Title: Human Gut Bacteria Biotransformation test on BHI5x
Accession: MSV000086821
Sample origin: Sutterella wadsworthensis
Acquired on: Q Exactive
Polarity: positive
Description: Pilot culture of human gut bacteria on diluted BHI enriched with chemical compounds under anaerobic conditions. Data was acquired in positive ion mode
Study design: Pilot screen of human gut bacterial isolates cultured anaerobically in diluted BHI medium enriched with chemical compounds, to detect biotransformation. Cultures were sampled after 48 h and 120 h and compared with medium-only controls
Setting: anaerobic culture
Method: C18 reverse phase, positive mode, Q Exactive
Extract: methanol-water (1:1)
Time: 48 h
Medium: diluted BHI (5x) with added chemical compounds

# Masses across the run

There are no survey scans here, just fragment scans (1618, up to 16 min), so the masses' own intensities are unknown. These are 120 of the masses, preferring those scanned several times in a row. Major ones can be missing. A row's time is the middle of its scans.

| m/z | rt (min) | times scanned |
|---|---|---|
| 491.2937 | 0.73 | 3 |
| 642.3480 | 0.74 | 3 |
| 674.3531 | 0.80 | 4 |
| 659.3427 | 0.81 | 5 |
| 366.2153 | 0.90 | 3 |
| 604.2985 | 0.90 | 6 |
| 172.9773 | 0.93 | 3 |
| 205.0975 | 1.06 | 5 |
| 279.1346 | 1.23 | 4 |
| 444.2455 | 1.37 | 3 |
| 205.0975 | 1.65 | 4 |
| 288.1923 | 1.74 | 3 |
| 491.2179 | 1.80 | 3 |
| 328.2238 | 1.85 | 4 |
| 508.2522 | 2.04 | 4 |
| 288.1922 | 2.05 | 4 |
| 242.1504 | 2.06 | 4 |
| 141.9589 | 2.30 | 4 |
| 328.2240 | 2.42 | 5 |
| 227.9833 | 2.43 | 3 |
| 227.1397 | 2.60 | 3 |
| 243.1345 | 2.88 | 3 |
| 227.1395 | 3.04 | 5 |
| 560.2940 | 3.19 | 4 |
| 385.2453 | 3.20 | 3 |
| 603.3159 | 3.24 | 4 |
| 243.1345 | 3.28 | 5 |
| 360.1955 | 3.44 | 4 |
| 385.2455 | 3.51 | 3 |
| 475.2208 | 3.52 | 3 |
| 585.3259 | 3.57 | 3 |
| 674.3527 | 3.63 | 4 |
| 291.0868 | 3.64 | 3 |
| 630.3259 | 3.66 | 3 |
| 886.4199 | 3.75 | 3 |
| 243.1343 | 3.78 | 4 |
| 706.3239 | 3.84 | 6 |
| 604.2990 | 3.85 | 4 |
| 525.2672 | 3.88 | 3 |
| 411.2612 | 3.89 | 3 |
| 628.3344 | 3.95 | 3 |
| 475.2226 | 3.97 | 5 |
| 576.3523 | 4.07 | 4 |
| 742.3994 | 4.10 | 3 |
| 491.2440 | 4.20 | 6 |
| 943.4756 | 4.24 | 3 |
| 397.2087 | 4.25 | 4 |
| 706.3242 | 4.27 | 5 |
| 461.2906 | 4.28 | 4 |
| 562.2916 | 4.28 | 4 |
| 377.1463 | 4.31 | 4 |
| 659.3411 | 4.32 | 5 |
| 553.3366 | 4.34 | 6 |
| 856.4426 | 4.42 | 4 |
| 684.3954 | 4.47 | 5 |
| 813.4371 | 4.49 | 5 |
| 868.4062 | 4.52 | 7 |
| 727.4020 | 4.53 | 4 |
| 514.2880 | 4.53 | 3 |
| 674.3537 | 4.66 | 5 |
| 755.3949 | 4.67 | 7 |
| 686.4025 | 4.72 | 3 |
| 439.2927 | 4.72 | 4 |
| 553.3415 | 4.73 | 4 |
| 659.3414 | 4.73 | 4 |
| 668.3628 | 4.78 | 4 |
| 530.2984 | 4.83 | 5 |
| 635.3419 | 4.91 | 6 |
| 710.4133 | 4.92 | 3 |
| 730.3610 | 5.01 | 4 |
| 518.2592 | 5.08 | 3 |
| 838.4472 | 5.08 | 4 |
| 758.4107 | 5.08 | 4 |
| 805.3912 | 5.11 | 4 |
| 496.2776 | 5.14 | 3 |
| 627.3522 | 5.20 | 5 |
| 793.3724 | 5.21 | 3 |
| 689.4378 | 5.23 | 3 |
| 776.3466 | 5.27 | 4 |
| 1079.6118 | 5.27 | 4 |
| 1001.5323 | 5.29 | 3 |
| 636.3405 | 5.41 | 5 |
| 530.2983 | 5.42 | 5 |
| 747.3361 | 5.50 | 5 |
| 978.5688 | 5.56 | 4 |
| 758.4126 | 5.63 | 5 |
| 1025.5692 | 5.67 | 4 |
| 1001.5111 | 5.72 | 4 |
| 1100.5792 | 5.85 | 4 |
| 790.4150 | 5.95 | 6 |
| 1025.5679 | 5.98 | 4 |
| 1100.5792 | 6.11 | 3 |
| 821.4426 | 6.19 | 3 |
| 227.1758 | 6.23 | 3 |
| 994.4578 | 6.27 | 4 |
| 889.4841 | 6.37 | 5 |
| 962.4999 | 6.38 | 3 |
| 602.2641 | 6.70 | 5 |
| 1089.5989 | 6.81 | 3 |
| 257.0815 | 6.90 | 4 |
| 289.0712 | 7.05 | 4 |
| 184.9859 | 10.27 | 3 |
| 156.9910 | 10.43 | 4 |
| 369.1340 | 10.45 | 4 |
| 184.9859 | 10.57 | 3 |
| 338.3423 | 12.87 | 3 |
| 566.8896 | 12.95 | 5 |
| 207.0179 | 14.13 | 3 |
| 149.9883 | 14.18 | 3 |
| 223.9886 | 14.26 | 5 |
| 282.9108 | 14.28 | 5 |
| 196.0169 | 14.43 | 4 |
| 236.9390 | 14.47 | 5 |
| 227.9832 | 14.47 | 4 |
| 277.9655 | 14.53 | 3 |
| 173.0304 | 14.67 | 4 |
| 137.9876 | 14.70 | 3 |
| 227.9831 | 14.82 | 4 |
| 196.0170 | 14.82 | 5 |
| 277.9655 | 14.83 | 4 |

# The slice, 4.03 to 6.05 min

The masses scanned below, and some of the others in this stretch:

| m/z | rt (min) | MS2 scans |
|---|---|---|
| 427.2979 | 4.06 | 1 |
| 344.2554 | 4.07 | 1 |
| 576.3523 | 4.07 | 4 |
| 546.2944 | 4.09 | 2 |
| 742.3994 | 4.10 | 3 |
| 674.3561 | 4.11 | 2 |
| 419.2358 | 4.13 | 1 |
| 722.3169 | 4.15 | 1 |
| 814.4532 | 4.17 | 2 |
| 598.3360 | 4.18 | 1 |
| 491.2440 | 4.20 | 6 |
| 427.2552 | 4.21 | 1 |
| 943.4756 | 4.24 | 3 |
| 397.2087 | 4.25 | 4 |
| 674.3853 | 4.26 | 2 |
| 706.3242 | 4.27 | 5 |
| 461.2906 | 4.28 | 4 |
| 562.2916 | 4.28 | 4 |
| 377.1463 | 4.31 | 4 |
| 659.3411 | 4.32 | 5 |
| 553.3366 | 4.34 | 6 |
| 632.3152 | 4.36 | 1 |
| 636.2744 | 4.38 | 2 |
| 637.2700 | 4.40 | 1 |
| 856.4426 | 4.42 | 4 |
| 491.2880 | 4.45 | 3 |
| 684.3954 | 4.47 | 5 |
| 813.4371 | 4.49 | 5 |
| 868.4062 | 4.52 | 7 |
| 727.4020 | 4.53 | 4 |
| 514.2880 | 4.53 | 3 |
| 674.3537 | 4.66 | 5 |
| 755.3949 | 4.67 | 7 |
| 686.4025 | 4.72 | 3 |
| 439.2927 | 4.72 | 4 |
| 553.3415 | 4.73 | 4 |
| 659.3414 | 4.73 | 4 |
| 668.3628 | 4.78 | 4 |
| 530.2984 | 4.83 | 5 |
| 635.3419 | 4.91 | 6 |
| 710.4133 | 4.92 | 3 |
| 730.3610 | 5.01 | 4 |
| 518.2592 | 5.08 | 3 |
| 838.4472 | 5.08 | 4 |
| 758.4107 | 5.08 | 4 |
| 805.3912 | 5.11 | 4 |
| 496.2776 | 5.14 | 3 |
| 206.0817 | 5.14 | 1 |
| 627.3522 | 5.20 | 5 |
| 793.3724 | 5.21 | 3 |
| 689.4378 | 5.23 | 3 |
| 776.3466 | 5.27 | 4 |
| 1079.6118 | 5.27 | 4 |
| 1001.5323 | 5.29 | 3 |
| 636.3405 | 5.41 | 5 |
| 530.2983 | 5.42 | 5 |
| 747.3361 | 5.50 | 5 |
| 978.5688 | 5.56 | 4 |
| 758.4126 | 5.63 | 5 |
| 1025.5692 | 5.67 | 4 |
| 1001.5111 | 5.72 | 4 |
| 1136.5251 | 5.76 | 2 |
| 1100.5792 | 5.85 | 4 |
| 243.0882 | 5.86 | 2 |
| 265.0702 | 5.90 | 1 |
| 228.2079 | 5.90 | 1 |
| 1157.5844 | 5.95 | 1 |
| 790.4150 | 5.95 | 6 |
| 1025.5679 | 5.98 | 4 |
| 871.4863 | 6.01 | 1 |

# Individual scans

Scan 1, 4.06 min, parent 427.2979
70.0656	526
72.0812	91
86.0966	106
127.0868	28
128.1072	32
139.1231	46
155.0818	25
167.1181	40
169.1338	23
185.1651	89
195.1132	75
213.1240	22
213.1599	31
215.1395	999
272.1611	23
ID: Fragments with one fitting formula: 86.0966 C5H12N+, 72.0812 C4H10N+, 70.0656 C4H8N+. Possible markers: 70.0656 (proline immonium). Ranked ion formulas (unconfirmed): C26H39N2O3+ 0.17. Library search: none.

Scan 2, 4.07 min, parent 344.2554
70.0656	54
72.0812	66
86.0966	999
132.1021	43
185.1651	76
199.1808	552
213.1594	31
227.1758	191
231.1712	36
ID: Tentatively Val-Leu-Ile, CCC(C)C(NC(=O)C(CC(C)C)NC(=O)C(N)C(C)C)C(=O)O or a related isomer (C17H33N3O4, [M+H]+). Likely class: Polypeptides.
Peaks: 227.1758 C12H23N2O2+; 199.1808 C11H23N2O+; 185.1651 C10H21N2O+; 132.1021 C6H14NO2+; 86.0966 C5H12N+; 72.0812 C4H10N+; 70.0656 C4H8N+

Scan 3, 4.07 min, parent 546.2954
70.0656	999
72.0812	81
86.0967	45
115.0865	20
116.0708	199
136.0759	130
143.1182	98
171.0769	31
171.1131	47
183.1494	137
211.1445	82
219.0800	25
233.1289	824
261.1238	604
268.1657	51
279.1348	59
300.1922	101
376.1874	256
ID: Tentatively CC(N)C(=O)NC(C(=O)N1CCCC1C(=O)NC(Cc1ccc(O)cc1)C(=O)N1CCCC1C(=O)O)C(C)C or a related isomer (C27H39N5O7, [M+H]+). Likely class: Polypeptides.
Peaks: 376.1874 C19H26N3O5+; 300.1922 C14H26N3O4+; 279.1348 C14H19N2O4+; 268.1657 C13H22N3O3+; 261.1238 C14H17N2O3+; 233.1289 C13H17N2O2+; 211.1445 C11H19N2O2+; 183.1494 C10H19N2O+; 171.1131 C8H15N2O2+; 143.1182 C7H15N2O+; 136.0759 C8H10NO+; 116.0708 C5H10NO2+; 86.0967 C5H12N+; 72.0812 C4H10N+; 70.0656 C4H8N+

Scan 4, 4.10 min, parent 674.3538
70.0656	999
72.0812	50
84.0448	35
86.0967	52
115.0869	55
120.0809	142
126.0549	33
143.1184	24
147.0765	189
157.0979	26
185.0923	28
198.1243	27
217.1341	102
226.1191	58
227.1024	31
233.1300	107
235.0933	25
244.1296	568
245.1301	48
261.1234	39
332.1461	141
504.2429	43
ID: Tentatively CC(N)C(=O)NC(C(=O)N1CCCC1C(=O)NC(Cc1ccc(O)cc1)C(=O)N1CCCC1C(=O)NC(CCC(N)=O)C(=O)O)C(C)C or a related isomer (C32H47N7O9, [M+H]+). Likely class: Carboxylic acids and derivatives.
Peaks: 504.2429 C19H34N7O9+; 244.1296 C10H18N3O4+; 226.1191 C10H16N3O3+; 217.1341 C13H17N2O+; 147.0765 C5H11N2O3+; 120.0809 C8H10N+; 115.0869 C5H11N2O+; 86.0967 C5H12N+; 72.0812 C4H10N+; 70.0656 C4H8N+
Chance of each structure for C32H47N7O9 [M+H]+: CC(N)C(=O)NC(C(=O)N1CCCC1C(=O)NC(Cc1ccc(O)cc1)C(=O)N1CCCC1C(=O)NC(CCC(N)=O)C(=O)O)C(C)C, p=45%; other, p=55%

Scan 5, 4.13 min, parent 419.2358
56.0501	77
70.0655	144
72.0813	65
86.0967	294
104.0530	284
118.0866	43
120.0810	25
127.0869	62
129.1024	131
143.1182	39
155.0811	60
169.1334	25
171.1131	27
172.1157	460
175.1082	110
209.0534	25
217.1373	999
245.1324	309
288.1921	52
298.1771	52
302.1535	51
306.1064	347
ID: Fragments with one fitting formula: 129.1024 C6H13N2O+, 127.0869 C6H11N2O+, 86.0967 C5H12N+, 72.0813 C4H10N+, 70.0655 C4H8N+, 56.0501 C3H6N+. Possible markers: 86.0967 (leucine or isoleucine immonium). No formula scored well. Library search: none.

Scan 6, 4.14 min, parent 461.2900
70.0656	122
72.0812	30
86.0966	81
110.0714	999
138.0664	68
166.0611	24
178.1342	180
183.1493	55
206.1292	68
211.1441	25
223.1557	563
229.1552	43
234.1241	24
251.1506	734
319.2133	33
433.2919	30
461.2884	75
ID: Fragments with one fitting formula: 138.0664 C6H8N3O+, 110.0714 C5H8N3+, 86.0966 C5H12N+, 70.0656 C4H8N+. Possible markers: 110.0714 (histidine immonium). No formula scored well. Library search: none.

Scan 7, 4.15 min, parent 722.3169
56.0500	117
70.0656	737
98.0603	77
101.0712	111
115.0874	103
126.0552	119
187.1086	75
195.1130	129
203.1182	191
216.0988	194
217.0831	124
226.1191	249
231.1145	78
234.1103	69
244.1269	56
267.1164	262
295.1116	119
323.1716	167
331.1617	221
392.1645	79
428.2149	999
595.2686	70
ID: Ion C32H48N7O10S+, likely [M+H]+ of C32H47N7O10S; structure open. Likely class: Polypeptides.
Peaks: 428.2149 C18H30N5O7+; 331.1617 C13H23N4O6+; 234.1103 C9H12N7O+; 226.1191 C10H16N3O3+; 203.1182 C12H15N2O+; 195.1130 C10H15N2O2+; 187.1086 C8H15N2O3+; 126.0552 C6H8NO2+; 115.0874 C5H11N2O+; 101.0712 C4H9N2O+; 98.0603 C5H8NO+; 70.0656 C4H8N+; 56.0500 C3H6N+
Chance of each structure for C32H47N7O10S [M+H]+: CS(=O)CCC(N)C(=O)NC(Cc1ccccc1)C(=O)N1CCCC1C(=O)N1CCCC1C(=O)NC(CCC(N)=O)C(=O)NC(CO)C(=O)O (in silico), p=15%; other, p=85%

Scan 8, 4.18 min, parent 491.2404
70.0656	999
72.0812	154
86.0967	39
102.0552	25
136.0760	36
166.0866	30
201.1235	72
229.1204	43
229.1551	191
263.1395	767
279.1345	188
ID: Fragments with one fitting formula: 72.0812 C4H10N+, 70.0656 C4H8N+. Possible markers: 70.0656 (proline immonium). Ranked ion formulas (unconfirmed): C25H35N2O8+ 0.25. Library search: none.

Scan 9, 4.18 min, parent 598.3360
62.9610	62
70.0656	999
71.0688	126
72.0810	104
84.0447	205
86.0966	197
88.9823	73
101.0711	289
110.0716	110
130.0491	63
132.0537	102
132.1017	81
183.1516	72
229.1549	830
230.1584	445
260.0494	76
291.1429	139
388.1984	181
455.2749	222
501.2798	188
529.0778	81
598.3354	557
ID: Best ion formula, uncertain: C28H45N7NaO6+. A better scan would help confirm this.
Peaks: 598.3354 C28H45N7NaO6+ (precursor); 501.2798 C23H38N6NaO5+; 455.2749 C22H36N6NaO3+; 388.1984 C19H26N5O4+; 291.1429 C12H20N4NaO3+; 230.1584 C7H21N5NaO2+; 229.1549 C11H21N2O3+; 132.1017 C6H14NO2+; 132.0537 C5H7N3Na+; 110.0716 C5H8N3+; 101.0711 C4H9N2O+; 86.0966 C5H12N+; 84.0447 C4H6NO+; 72.0810 C4H10N+; 70.0656 C4H8N+

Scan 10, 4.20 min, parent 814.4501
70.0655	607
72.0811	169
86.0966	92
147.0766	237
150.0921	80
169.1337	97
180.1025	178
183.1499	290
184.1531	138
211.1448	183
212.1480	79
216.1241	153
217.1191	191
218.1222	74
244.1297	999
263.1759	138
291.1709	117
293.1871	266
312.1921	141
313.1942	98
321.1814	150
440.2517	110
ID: Fragments with one fitting formula: 169.1337 C9H17N2O+, 150.0921 C9H12NO+, 147.0766 C5H11N2O3+, 86.0966 C5H12N+, 72.0811 C4H10N+, 70.0655 C4H8N+. Possible markers: 70.0655 (proline immonium). No formula scored well. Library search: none.

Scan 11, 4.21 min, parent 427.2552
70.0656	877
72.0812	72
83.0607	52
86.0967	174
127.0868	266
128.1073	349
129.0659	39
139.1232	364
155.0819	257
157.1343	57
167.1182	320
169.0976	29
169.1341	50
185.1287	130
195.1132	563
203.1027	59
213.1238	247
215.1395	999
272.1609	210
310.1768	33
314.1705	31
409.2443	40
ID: Ion C20H35N4O6+, likely [M+H]+ of C20H34N4O6; structure open. Likely class: Polypeptides.
Peaks: 409.2443 C20H33N4O5+; 272.1609 C12H22N3O4+; 215.1395 C10H19N2O3+; 213.1238 C10H17N2O3+; 203.1027 C8H15N2O4+; 195.1132 C10H15N2O2+; 185.1287 C9H17N2O2+; 169.1341 C9H17N2O+; 167.1182 C9H15N2O+; 157.1343 C8H17N2O+; 155.0819 C7H11N2O2+; 139.1232 C8H15N2+; 128.1073 C7H14NO+; 127.0868 C6H11N2O+; 86.0967 C5H12N+; 83.0607 C4H7N2+; 72.0812 C4H10N+; 70.0656 C4H8N+
Chance of each structure for C20H34N4O6 [M+H]+: CC(=O)NC(CC(C)C)C(=O)NCC(=O)N1CCCC1C(=O)NC(C(=O)O)C(C)C (in silico), p=12%; other, p=88%

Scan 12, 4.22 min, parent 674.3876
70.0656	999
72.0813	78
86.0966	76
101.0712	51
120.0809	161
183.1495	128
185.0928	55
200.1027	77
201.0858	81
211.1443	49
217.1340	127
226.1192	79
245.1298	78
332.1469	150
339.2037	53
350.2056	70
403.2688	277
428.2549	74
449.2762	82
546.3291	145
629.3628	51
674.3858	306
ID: Ion C33H52N7O8+, likely [M+H]+ of C33H51N7O8; structure open. A better scan would help confirm this.
Peaks: 674.3858 C33H52N7O8+ (precursor); 546.3291 C28H44N5O6+; 449.2762 C23H37N4O5+; 428.2549 C24H34N3O4+; 403.2688 C21H39O7+; 339.2037 C16H27N4O4+; 245.1298 C14H17N2O2+; 226.1192 C10H16N3O3+; 217.1340 C13H17N2O+; 211.1443 C11H19N2O2+; 200.1027 C8H14N3O3+; 185.0928 C8H13N2O3+; 183.1495 C10H19N2O+; 120.0809 C8H10N+; 101.0712 C4H9N2O+; 86.0966 C5H12N+; 72.0813 C4H10N+; 70.0656 C4H8N+

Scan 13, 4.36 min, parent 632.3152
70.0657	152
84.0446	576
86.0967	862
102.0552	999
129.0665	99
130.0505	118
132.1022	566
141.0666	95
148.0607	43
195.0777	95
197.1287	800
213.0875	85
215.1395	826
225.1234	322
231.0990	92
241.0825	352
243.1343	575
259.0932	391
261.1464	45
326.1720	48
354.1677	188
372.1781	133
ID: Ion C27H46N5O12+, likely [M+H]+ of C27H45N5O12; structure open.
Peaks: 372.1781 C16H26N3O7+; 326.1720 C15H24N3O5+; 259.0932 C10H15N2O6+; 243.1343 C11H19N2O4+; 241.0825 C10H13N2O5+; 225.1234 C11H17N2O3+; 215.1395 C10H19N2O3+; 213.0875 C9H13N2O4+; 197.1287 C10H17N2O2+; 195.0777 C9H11N2O3+; 148.0607 C5H10NO4+; 141.0666 C6H9N2O2+; 132.1022 C6H14NO2+; 130.0505 C5H8NO3+; 129.0665 C5H9N2O2+; 102.0552 C4H8NO2+; 86.0967 C5H12N+; 84.0446 C4H6NO+; 70.0657 C4H8N+

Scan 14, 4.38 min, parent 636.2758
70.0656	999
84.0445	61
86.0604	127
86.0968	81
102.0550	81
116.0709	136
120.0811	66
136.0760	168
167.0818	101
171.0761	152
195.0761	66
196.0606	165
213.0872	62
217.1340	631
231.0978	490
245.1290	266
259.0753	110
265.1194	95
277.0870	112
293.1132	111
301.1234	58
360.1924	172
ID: Fragments with one fitting formula: 171.0761 C7H11N2O3+, 167.0818 C8H11N2O2+, 136.0760 C8H10NO+, 120.0811 C8H10N+, 116.0709 C5H10NO2+, 102.0550 C4H8NO2+, 86.0968 C5H12N+, 86.0604 C4H8NO+, 84.0445 C4H6NO+, 70.0656 C4H8N+. Possible markers: 136.0760 (tyrosine immonium), 70.0656 (proline immonium). No formula scored well. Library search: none.

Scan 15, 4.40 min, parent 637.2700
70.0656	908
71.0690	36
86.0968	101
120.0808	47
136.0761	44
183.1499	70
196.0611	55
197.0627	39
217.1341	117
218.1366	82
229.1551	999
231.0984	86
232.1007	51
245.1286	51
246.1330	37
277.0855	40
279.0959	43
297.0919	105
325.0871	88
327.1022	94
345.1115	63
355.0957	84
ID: The ion is C27H42N4NaO12+. This ion alone may not settle the call.
Peaks: 355.0957 C9H20N2NaO11+; 279.0959 C11H16N2NaO5+; 245.1286 C14H17N2O2+; 231.0984 C9H15N2O5+; 229.1551 C11H21N2O3+; 217.1341 C13H17N2O+; 196.0611 C9H10NO4+; 183.1499 C10H19N2O+; 136.0761 C8H10NO+; 120.0808 C8H10N+; 86.0968 C5H12N+; 70.0656 C4H8N+

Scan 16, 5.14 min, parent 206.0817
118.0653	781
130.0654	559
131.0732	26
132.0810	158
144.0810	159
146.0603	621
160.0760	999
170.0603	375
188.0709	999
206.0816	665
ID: Putatively Indolelactic acid (C11H11NO3, [M+H]+): O=C(O)C(O)Cc1c[nH]c2ccccc12. Compound class: Indoles and derivatives.
Peaks: 206.0816 C11H12NO3+ (precursor); 188.0709 C11H10NO2+; 170.0603 C11H8NO+; 160.0760 C10H10NO+; 146.0603 C9H8NO+; 144.0810 C10H10N+; 132.0810 C9H10N+; 130.0654 C9H8N+ indolylmethyl (quinolinium); 118.0653 C8H8N+

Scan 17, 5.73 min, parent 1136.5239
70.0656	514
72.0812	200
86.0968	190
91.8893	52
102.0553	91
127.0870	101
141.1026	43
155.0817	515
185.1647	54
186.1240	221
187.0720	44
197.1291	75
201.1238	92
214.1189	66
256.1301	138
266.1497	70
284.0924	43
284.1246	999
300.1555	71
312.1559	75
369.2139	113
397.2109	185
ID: Fragments with one fitting formula: 155.0817 C7H11N2O2+, 127.0870 C6H11N2O+, 102.0553 C4H8NO2+, 86.0968 C5H12N+, 72.0812 C4H10N+, 70.0656 C4H8N+. Possible markers: 86.0968 (leucine or isoleucine immonium), 70.0656 (proline immonium). No formula scored well. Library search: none.

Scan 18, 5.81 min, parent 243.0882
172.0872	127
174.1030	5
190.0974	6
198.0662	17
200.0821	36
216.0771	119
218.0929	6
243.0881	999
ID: [M+H]+, C12H10N4O2, Cc1cc2nc3[nH]c(=O)[nH]c(=O)c3nc2cc1C, lumichrome [level 2]. Class: Pteridines and derivatives.
Peaks: 243.0881 C12H11N4O2+ (precursor); 216.0771 C11H10N3O2+; 200.0821 C11H10N3O+; 198.0662 C11H8N3O+; 172.0872 C10H10N3+

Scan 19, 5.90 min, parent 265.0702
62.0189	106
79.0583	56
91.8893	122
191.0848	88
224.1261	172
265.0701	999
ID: Elutes with scan 18, and together they fit one molecule, C12H10N4O2, as [M+H]+ there and [M+Na]+ here. The ion is then C12H10N4NaO2+.

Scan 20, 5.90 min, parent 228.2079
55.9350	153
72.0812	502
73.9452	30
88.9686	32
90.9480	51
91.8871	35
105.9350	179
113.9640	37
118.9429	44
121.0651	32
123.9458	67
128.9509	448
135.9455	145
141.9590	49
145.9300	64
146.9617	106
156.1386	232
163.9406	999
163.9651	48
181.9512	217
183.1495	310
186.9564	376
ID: Best ion formula, uncertain: C12H26N3O+. A better scan would help confirm this. Some main peaks are unassigned, so the spectrum may be mixed.

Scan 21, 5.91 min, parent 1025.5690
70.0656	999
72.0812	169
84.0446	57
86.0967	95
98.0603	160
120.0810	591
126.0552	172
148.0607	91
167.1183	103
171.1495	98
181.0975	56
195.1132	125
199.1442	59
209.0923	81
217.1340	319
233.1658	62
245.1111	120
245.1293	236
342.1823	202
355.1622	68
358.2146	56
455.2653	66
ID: Best ion formula, uncertain: C50H77N10O13+.
Peaks: 342.1823 C19H24N3O3+; 245.1293 C14H17N2O2+; 233.1658 C14H21N2O+; 217.1340 C13H17N2O+; 209.0923 C10H13N2O3+; 199.1442 C10H19N2O2+; 195.1132 C10H15N2O2+; 181.0975 C9H13N2O2+; 171.1495 C9H19N2O+; 167.1183 C9H15N2O+; 148.0607 C5H10NO4+; 126.0552 C6H8NO2+; 120.0810 C8H10N+; 98.0603 C5H8NO+; 86.0967 C5H12N+; 84.0446 C4H6NO+; 72.0812 C4H10N+; 70.0656 C4H8N+

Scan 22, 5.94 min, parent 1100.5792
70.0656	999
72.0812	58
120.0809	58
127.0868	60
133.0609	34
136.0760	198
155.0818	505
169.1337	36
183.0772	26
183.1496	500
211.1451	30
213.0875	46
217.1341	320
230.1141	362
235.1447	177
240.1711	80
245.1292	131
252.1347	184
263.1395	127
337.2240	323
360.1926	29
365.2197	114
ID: Tentatively CCC(C)C(NC(=O)C1CCCN1C(=O)CNC(=O)C1CCCN1C(=O)C(Cc1ccccc1)NC(=O)C1CCCN1C(=O)C(Cc1ccc(O)cc1)NC(=O)C(N)C(C)C)C(=O)N1CCCC1C(=O)NC(CC(N)=O)C(=O)O or a related isomer (C55H77N11O13, [M+H]+). Likely class: Carboxylic acids and derivatives.
Peaks: 337.2240 C17H29N4O3+; 263.1395 C14H19N2O3+; 252.1347 C12H18N3O3+; 245.1292 C14H17N2O2+; 240.1711 C12H22N3O2+; 235.1447 C13H19N2O2+; 230.1141 C9H16N3O4+; 217.1341 C13H17N2O+; 213.0875 C9H13N2O4+; 183.1496 C10H19N2O+; 155.0818 C7H11N2O2+; 136.0760 C8H10NO+; 127.0868 C6H11N2O+; 120.0809 C8H10N+; 72.0812 C4H10N+; 70.0656 C4H8N+

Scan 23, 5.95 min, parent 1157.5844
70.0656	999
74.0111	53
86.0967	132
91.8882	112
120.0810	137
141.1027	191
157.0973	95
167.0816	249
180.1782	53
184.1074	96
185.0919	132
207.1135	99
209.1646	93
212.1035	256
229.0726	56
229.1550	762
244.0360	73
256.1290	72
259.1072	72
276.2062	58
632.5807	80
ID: Best ion formula, uncertain: C53H81N12O17+.
Peaks: 256.1290 C11H18N3O4+; 244.0360 C11H6N3O4+; 229.1550 C11H21N2O3+; 229.0726 C11H9N4O2+; 212.1035 C9H14N3O3+; 209.1646 C12H21N2O+; 207.1135 C11H15N2O2+; 185.0919 C8H13N2O3+; 167.0816 C8H11N2O2+; 157.0973 C7H13N2O2+; 141.1027 C7H13N2O+; 120.0810 C8H10N+; 86.0967 C5H12N+; 70.0656 C4H8N+

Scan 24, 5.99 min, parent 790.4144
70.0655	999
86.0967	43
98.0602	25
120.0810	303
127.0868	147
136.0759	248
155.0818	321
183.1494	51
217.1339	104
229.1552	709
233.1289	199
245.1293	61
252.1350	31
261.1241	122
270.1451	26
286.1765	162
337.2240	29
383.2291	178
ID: Tentatively CCC(C)C(NC(=O)C1CCCN1C(=O)CNC(=O)C1CCCN1C(=O)C(Cc1ccccc1)NC(=O)C1CCCN1C(=O)C(N)Cc1ccc(O)cc1)C(=O)O or a related isomer (C41H55N7O9, [M+H]+).
Peaks: 286.1765 C13H24N3O4+; 261.1241 C14H17N2O3+; 245.1293 C14H17N2O2+; 233.1289 C13H17N2O2+; 229.1552 C11H21N2O3+; 217.1339 C13H17N2O+; 183.1494 C10H19N2O+; 155.0818 C7H11N2O2+; 136.0759 C8H10NO+; 127.0868 C6H11N2O+; 120.0810 C8H10N+; 86.0967 C5H12N+; 70.0655 C4H8N+

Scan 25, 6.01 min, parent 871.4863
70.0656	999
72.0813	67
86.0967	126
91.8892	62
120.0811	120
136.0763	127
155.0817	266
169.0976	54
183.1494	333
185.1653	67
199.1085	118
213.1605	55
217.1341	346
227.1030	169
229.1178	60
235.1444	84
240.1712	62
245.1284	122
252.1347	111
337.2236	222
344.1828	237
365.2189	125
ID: Fragments with one fitting formula: 169.0976 C8H13N2O2+, 155.0817 C7H11N2O2+, 136.0763 C8H10NO+, 120.0811 C8H10N+, 86.0967 C5H12N+, 72.0813 C4H10N+, 70.0656 C4H8N+. Possible markers: 70.0656 (proline immonium). No formula scored well. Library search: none.

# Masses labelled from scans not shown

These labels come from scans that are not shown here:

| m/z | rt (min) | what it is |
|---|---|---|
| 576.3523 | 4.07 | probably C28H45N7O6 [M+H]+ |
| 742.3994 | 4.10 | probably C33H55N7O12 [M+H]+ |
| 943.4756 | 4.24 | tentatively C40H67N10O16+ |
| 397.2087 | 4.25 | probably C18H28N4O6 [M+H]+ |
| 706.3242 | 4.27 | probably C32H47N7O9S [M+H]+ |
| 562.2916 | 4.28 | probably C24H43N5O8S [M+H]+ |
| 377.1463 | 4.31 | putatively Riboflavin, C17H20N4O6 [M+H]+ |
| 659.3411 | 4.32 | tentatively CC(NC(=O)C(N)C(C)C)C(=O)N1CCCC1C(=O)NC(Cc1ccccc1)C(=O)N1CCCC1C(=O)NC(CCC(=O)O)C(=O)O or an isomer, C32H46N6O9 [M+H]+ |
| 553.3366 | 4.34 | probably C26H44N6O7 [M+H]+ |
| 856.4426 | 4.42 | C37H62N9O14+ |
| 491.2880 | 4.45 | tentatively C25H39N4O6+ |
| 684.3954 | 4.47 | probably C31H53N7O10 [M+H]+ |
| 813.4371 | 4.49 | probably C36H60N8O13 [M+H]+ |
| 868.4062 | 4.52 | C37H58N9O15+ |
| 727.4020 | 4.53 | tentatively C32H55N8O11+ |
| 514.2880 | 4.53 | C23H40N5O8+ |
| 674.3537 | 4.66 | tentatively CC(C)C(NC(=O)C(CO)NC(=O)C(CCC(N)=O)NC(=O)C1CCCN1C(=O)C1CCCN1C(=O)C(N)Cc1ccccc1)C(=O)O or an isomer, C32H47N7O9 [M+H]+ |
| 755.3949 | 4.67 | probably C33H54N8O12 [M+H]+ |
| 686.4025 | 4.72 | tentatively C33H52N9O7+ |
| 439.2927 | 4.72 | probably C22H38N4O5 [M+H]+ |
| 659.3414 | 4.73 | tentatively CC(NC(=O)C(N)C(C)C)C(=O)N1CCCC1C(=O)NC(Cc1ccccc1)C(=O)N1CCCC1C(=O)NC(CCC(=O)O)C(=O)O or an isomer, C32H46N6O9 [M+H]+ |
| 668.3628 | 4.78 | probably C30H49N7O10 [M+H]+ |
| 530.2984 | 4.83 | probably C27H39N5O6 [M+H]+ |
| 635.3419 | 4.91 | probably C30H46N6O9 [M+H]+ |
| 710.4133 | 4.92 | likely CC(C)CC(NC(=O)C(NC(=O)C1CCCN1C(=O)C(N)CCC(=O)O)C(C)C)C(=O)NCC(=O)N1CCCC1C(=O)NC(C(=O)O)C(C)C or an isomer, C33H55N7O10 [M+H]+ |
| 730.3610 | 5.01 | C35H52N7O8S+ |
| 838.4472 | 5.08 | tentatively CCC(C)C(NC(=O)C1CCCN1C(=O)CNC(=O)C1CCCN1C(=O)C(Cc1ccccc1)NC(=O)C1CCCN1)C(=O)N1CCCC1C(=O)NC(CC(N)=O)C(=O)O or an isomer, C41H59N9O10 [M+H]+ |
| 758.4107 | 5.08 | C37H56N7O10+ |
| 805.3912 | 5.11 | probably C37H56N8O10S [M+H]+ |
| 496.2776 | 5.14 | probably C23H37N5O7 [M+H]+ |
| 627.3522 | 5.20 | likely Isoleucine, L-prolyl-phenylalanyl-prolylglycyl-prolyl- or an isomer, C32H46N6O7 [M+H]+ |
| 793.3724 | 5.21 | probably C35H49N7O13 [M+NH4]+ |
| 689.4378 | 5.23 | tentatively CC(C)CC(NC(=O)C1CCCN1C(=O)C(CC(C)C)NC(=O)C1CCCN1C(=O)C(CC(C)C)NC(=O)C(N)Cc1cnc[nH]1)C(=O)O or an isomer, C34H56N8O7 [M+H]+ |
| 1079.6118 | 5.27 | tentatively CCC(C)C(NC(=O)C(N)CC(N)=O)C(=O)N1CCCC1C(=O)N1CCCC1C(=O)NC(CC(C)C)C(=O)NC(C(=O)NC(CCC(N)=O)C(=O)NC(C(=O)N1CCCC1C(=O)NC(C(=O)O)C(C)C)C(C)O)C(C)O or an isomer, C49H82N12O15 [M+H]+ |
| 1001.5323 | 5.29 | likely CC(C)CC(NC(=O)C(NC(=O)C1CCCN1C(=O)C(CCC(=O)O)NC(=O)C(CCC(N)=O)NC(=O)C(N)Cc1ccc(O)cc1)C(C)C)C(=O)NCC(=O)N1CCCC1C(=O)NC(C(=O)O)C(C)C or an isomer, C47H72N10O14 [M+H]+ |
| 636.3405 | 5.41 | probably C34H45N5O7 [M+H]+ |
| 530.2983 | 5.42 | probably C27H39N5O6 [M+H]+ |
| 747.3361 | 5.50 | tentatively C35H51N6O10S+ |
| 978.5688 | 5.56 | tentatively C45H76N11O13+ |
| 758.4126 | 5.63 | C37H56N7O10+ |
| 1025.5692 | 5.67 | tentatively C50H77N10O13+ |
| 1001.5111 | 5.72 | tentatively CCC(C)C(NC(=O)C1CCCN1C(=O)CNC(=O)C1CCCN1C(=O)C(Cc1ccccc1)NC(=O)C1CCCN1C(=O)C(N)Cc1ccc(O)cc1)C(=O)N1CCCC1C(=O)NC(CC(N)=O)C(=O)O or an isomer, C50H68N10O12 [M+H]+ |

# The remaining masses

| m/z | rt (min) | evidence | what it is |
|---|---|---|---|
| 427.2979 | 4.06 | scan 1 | unlabelled |
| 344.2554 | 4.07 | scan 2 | tentatively Val-Leu-Ile or an isomer, C17H33N3O4 [M+H]+ |
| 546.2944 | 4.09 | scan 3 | tentatively CC(N)C(=O)NC(C(=O)N1CCCC1C(=O)NC(Cc1ccc(O)cc1)C(=O)N1CCCC1C(=O)O)C(C)C or an isomer, C27H39N5O7 [M+H]+ |
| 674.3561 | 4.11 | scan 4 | tentatively CC(N)C(=O)NC(C(=O)N1CCCC1C(=O)NC(Cc1ccc(O)cc1)C(=O)N1CCCC1C(=O)NC(CCC(N)=O)C(=O)O)C(C)C or an isomer, C32H47N7O9 [M+H]+ |
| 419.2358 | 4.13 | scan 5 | unlabelled |
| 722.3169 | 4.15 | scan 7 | probably C32H47N7O10S [M+H]+ |
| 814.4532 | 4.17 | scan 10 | unlabelled |
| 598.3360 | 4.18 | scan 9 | tentatively C28H45N7NaO6+ |
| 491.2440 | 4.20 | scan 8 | unlabelled |
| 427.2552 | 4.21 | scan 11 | probably C20H34N4O6 [M+H]+ |
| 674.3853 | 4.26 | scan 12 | probably C33H51N7O8 [M+H]+ |
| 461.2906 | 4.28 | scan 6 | unlabelled |
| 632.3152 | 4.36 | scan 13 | probably C27H45N5O12 [M+H]+ |
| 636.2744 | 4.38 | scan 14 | unlabelled |
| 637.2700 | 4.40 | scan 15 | probably C27H42N4NaO12+ |
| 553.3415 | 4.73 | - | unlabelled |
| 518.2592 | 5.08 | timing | probably [M+Na]+ of the molecule that gives 496.2776 (C23H37N5O7) |
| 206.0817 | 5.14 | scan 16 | putatively Indolelactic acid, C11H11NO3 [M+H]+ |
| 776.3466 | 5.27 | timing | probably [M+H]+ of the molecule that gives 793.3724 (C35H49N7O13) |
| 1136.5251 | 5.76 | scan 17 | unlabelled |
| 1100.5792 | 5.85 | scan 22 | tentatively CCC(C)C(NC(=O)C1CCCN1C(=O)CNC(=O)C1CCCN1C(=O)C(Cc1ccccc1)NC(=O)C1CCCN1C(=O)C(Cc1ccc(O)cc1)NC(=O)C(N)C(C)C)C(=O)N1CCCC1C(=O)NC(CC(N)=O)C(=O)O or an isomer, C55H77N11O13 [M+H]+ |
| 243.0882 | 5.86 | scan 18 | putatively lumichrome, C12H10N4O2 [M+H]+ |
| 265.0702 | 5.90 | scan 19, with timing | probably [M+Na]+ of the molecule that gives 243.0882 (putatively lumichrome) |
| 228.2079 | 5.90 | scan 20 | tentatively C12H26N3O+ (the spectrum may be mixed) |
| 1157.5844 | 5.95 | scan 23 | tentatively C53H81N12O17+ |
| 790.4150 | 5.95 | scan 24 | tentatively CCC(C)C(NC(=O)C1CCCN1C(=O)CNC(=O)C1CCCN1C(=O)C(Cc1ccccc1)NC(=O)C1CCCN1C(=O)C(N)Cc1ccc(O)cc1)C(=O)O or an isomer, C41H55N7O9 [M+H]+ |
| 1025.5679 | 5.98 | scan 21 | tentatively C50H77N10O13+ |
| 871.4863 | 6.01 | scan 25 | unlabelled |

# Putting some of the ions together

- At 5.14 min, 2 masses probably come from one molecule, C23H37N5O7: 496.2776 [M+H]+ and 518.2592 [M+Na]+.
- At 5.21 min, 2 masses probably come from one molecule, C35H49N7O13: 793.3724 [M+NH4]+ and 776.3466 [M+H]+.
- At 5.86 min, 2 masses probably come from one molecule, putatively lumichrome (C12H10N4O2): 243.0882 [M+H]+ and 265.0702 [M+Na]+.